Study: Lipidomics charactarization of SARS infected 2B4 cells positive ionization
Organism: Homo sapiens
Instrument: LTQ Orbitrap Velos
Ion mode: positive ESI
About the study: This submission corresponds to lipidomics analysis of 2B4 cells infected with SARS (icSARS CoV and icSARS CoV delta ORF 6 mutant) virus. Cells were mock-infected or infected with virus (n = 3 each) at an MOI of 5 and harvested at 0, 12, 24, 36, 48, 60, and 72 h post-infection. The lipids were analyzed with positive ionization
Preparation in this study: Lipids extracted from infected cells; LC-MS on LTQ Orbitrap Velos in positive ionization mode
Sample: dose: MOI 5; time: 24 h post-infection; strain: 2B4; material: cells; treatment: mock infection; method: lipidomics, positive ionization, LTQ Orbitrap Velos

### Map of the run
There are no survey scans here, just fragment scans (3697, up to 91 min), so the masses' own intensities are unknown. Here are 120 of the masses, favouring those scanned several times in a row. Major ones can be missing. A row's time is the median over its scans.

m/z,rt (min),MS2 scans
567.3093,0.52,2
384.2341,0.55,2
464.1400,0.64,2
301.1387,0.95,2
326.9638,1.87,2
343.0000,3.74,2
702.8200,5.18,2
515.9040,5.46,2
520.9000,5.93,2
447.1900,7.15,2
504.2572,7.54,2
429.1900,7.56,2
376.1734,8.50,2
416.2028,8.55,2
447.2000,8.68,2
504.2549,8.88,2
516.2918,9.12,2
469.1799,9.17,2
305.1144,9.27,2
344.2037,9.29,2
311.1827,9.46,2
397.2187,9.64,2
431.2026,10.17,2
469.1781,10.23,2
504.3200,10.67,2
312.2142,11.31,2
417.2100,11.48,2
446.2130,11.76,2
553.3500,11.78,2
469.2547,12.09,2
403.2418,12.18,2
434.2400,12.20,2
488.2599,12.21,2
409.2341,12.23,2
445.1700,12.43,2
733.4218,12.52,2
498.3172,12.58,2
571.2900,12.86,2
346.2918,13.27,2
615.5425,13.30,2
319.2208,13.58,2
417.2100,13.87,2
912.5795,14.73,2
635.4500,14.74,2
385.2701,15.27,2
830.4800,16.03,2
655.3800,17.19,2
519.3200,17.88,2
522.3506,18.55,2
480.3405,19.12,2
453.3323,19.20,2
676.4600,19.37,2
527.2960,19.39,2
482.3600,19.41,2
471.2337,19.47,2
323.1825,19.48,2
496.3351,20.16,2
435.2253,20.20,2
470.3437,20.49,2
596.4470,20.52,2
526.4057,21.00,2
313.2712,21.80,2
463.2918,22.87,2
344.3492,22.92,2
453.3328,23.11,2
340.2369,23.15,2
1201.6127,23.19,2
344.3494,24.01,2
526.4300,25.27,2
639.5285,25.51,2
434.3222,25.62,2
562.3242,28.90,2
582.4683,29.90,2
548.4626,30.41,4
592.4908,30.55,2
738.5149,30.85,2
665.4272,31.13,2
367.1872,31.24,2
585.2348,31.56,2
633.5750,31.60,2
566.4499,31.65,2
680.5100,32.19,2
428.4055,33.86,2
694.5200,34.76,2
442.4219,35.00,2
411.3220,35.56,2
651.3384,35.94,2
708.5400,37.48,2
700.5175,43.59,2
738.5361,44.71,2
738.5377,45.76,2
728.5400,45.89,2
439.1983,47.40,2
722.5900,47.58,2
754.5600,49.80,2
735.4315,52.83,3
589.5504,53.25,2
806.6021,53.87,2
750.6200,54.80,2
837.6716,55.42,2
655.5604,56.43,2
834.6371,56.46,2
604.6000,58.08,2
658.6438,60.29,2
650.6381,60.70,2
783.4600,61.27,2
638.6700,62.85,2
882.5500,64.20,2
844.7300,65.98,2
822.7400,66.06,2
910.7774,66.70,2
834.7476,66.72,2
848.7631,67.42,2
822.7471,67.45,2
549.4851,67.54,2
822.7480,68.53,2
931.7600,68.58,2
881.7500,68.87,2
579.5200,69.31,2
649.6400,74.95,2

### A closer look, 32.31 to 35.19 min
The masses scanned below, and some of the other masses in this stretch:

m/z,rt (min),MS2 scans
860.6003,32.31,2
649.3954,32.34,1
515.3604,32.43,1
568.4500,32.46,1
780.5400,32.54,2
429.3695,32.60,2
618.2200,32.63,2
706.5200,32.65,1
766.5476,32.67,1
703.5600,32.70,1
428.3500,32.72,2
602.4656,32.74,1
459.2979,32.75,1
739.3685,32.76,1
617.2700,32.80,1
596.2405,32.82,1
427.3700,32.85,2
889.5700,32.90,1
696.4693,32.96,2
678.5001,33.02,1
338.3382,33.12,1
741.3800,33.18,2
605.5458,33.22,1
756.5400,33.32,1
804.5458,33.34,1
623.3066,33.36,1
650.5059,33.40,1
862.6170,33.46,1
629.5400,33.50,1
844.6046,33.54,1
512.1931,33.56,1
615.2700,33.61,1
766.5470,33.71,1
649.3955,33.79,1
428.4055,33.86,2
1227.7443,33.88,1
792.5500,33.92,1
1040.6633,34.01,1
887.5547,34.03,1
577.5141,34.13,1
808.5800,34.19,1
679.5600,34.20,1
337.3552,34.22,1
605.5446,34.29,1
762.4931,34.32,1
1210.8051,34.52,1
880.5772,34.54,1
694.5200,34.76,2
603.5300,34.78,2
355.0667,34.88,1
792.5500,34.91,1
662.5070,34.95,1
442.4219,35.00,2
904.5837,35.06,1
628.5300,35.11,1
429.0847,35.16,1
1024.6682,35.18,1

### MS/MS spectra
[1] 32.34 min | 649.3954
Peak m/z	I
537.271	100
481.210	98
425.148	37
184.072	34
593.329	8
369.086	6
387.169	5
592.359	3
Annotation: Candidate ion formulas, none certain: C42H53N2O4+, score 0.13.

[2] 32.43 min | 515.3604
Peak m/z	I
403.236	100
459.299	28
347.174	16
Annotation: Tentatively Irgafos 38, CCOP(Oc1c(C)cc(C(C)(C)C)cc1C(C)(C)C)Oc1c(C)cc(C(C)(C)C)cc1C(C)(C)C or a related isomer (C32H51O3P, [M+H]+). (p = 0.52).
Candidates for C32H51O3P [M+H]+, with the chance of each:
  Irgafos 38, CCOP(Oc1c(C)cc(C(C)(C)C)cc1C(C)(C)C)Oc1c(C)cc(C(C)(C)C)cc1C(C)(C)C, p=0.21
  CCCCOP(Oc1ccc(C(C)(C)C)cc1C(C)(C)C)Oc1ccc(C(C)(C)C)cc1C(C)(C)C (in silico), p=0.07
  tert-butyl bis(2,4-ditert-butylphenyl) phosphite, CC(C)(C)OP(Oc1ccc(C(C)(C)C)cc1C(C)(C)C)Oc1ccc(C(C)(C)C)cc1C(C)(C)C, p=0.07
  none of these, p=0.65
Peak assignments:
  m/z 347.174 C20H28O3P+
  m/z 403.236 C24H36O3P+
  m/z 459.299 C28H44O3P+ (C4H8 lost)

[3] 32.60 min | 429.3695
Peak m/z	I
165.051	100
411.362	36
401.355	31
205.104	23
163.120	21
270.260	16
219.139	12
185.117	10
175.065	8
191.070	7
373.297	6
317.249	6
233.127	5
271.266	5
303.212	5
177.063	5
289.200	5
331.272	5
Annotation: Best ion formula, uncertain: C29H49O2+. This scan alone may not settle the call. Much of the strong signal is not assigned to this ion.

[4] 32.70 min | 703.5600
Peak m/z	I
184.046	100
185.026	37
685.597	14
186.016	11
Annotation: Best ion formula, uncertain: C39H78N2O6P+. The selected precursor is its M+2 isotope peak.

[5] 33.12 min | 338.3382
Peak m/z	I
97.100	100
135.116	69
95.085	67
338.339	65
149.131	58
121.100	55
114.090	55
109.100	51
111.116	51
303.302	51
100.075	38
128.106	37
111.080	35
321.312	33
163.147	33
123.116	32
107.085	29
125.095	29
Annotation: Ion C22H44NO+, likely [M+H]+ of C22H43NO; structure open. (p = 0.95).
Peak assignments:
  m/z 95.085 C7H11+
  m/z 97.100 C7H13+
  m/z 100.075 C5H10NO+
  m/z 107.085 C8H11+
  m/z 109.100 C8H13+
  m/z 111.080 C7H11O+
  m/z 111.116 C8H15+
  m/z 114.090 C6H12NO+
  m/z 121.100 C9H13+
  m/z 123.116 C9H15+
  m/z 125.095 C8H13O+
  m/z 128.106 C7H14NO+
  m/z 135.116 C10H15+
  m/z 149.131 C11H17+
  m/z 163.147 C12H19+
  m/z 303.302 C22H39+ (H2O + NH3 lost)
  m/z 321.312 C22H41O+ (NH3 lost)
  m/z 338.339 C22H44NO+ (precursor)

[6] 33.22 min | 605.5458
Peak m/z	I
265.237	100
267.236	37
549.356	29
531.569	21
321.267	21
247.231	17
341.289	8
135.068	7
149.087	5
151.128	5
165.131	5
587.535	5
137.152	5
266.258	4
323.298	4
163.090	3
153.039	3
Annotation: The ion is C39H73O4+. This scan alone may not settle the call.

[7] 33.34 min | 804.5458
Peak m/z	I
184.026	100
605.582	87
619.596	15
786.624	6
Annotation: Best ion formula, uncertain: C46H79NO8P+.

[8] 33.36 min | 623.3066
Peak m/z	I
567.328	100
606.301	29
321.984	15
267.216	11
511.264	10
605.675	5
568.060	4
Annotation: Best ion formula, uncertain: C38H43N2O6+. This scan alone may not settle the call. Much of the strong signal is not assigned to this ion.

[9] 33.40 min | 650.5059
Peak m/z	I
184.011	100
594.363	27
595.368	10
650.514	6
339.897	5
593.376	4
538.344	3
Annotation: Likely inorganic or metal-containing ion. This scan alone may not settle the call. (p = 0.78)

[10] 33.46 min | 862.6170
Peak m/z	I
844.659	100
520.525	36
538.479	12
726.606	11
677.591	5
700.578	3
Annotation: Best ion formula, uncertain: C46H88NO13+. This scan alone may not settle the call. Much of the strong signal is not assigned to this ion.

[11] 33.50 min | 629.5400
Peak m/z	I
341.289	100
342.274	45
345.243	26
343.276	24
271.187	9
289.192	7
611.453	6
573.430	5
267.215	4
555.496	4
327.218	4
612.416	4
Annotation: Candidate ion formulas, none certain: C36H73N2O6+, score 0.22.

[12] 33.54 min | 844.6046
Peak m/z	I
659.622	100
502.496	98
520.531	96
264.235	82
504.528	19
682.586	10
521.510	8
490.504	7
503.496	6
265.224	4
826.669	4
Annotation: The ion is C46H86NO12+. This scan alone may not settle the call.

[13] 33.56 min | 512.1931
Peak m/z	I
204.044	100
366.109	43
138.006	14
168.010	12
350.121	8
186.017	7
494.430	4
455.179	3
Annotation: Best ion formula, uncertain: C20H34NO14+. This scan alone may not settle the call.

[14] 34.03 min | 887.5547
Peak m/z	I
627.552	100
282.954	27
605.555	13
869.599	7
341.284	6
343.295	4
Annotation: Ion C45H85NaO13P+, likely [M+Na]+ of C45H85O13P; structure open. This scan alone may not settle the call. (p = 0.90).
Peak assignments:
  m/z 627.552 C38H75O6+

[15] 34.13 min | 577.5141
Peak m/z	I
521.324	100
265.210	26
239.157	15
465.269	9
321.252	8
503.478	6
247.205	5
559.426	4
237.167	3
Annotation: Best ion formula, uncertain: C37H69O4+. This scan alone may not settle the call. Much of the strong signal is not assigned to this ion.

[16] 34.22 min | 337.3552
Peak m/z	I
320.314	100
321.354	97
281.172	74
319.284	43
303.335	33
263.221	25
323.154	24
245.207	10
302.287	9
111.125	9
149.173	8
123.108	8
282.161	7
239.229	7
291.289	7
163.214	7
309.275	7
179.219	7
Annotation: Best ion formula, uncertain: C22H45N2+. This scan alone may not settle the call. Much of the strong signal is not assigned to this ion.

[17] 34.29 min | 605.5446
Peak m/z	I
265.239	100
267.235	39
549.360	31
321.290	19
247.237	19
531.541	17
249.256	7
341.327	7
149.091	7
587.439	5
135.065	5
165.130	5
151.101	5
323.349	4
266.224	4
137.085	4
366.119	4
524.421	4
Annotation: The ion is C39H73O4+. This scan alone may not settle the call.

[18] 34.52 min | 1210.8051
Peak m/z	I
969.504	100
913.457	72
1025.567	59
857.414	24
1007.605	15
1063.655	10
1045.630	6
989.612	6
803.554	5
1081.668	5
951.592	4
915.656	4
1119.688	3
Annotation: Best ion formula, uncertain: C61H109N11NaO12+. This scan alone may not settle the call. Much of the strong signal is not assigned to this ion.

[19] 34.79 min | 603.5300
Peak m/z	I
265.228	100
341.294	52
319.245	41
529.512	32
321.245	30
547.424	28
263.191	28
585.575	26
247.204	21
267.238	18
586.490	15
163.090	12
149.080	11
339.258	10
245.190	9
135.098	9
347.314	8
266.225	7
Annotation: Best ion formula, uncertain: C39H71O4+.

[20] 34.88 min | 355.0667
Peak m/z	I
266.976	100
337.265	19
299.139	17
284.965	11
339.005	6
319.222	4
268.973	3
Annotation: Likely siloxane background ion. This scan alone may not settle the call. (p = 0.93)

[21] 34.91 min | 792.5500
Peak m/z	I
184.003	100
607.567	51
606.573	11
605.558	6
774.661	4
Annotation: Best ion formula, uncertain: C45H79NO8P+. This scan alone may not settle the call.

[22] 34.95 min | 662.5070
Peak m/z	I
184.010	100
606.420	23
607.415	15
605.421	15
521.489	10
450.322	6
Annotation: Best ion formula, uncertain: C36H73NO7P+. This scan alone may not settle the call. Much of the strong signal is not assigned to this ion.

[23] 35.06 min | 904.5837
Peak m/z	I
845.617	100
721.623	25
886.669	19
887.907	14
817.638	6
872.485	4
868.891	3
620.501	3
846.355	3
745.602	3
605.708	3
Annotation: Best ion formula, uncertain: C47H87NO13P+.

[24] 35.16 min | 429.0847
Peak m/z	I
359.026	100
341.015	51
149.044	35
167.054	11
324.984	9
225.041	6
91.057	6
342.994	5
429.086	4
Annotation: Likely siloxane background ion. (p = 0.95)

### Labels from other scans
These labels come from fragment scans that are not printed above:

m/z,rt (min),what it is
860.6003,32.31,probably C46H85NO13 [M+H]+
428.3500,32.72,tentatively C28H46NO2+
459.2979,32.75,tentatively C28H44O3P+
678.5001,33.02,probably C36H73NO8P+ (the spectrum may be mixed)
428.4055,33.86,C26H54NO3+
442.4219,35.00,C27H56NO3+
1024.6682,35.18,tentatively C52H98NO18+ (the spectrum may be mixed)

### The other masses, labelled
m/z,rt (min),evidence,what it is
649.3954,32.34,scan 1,unlabelled
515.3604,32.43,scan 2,"tentatively Irgafos 38 or an isomer, C32H51O3P [M+H]+, usually a lab contaminant"
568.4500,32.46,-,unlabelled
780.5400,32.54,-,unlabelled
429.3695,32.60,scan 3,tentatively C29H49O2+ (the spectrum may be mixed)
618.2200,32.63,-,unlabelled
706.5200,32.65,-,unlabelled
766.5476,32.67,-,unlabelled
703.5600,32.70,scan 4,perhaps an isotope peak of C39H78N2O6P+
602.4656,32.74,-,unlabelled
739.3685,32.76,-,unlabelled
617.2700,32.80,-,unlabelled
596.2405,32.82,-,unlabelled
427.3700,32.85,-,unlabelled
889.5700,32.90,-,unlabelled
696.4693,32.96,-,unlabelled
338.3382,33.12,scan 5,probably C22H43NO [M+H]+
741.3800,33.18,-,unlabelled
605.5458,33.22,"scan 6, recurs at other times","probably C39H73O4+ (perhaps background, or a peak's tail)"
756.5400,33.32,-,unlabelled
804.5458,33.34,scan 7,tentatively C46H79NO8P+
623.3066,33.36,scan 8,tentatively C38H43N2O6+ (the spectrum may be mixed)
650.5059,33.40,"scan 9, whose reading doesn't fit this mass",unlabelled
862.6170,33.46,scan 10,tentatively C46H88NO13+ (the spectrum may be mixed)
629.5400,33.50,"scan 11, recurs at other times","unlabelled (perhaps background, or a peak's tail)"
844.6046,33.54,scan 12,probably C46H86NO12+
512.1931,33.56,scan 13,tentatively C20H34NO14+
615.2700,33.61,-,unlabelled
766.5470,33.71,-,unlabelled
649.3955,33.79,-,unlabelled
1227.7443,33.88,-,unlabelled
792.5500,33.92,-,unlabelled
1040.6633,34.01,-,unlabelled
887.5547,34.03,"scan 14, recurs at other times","probably C45H85O13P [M+Na]+ (perhaps background, or a peak's tail)"
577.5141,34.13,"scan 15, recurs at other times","tentatively C37H69O4+ (the spectrum may be mixed) (perhaps background, or a peak's tail)"
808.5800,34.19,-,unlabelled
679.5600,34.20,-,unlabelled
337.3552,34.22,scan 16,tentatively C22H45N2+ (the spectrum may be mixed)
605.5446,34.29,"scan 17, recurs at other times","probably C39H73O4+ (perhaps background, or a peak's tail)"
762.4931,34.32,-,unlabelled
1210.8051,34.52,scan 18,tentatively C61H109N11NaO12+ (the spectrum may be mixed)
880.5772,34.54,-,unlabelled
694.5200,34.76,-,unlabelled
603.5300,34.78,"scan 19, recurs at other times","tentatively C39H71O4+ (perhaps background, or a peak's tail)"
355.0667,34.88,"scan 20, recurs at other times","probably a siloxane background ion (perhaps background, or a peak's tail)"
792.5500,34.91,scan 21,tentatively C45H79NO8P+
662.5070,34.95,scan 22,tentatively C36H73NO7P+ (the spectrum may be mixed)
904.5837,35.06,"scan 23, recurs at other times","tentatively C47H87NO13P+ (perhaps background, or a peak's tail)"
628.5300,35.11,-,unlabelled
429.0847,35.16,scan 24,probably a siloxane background ion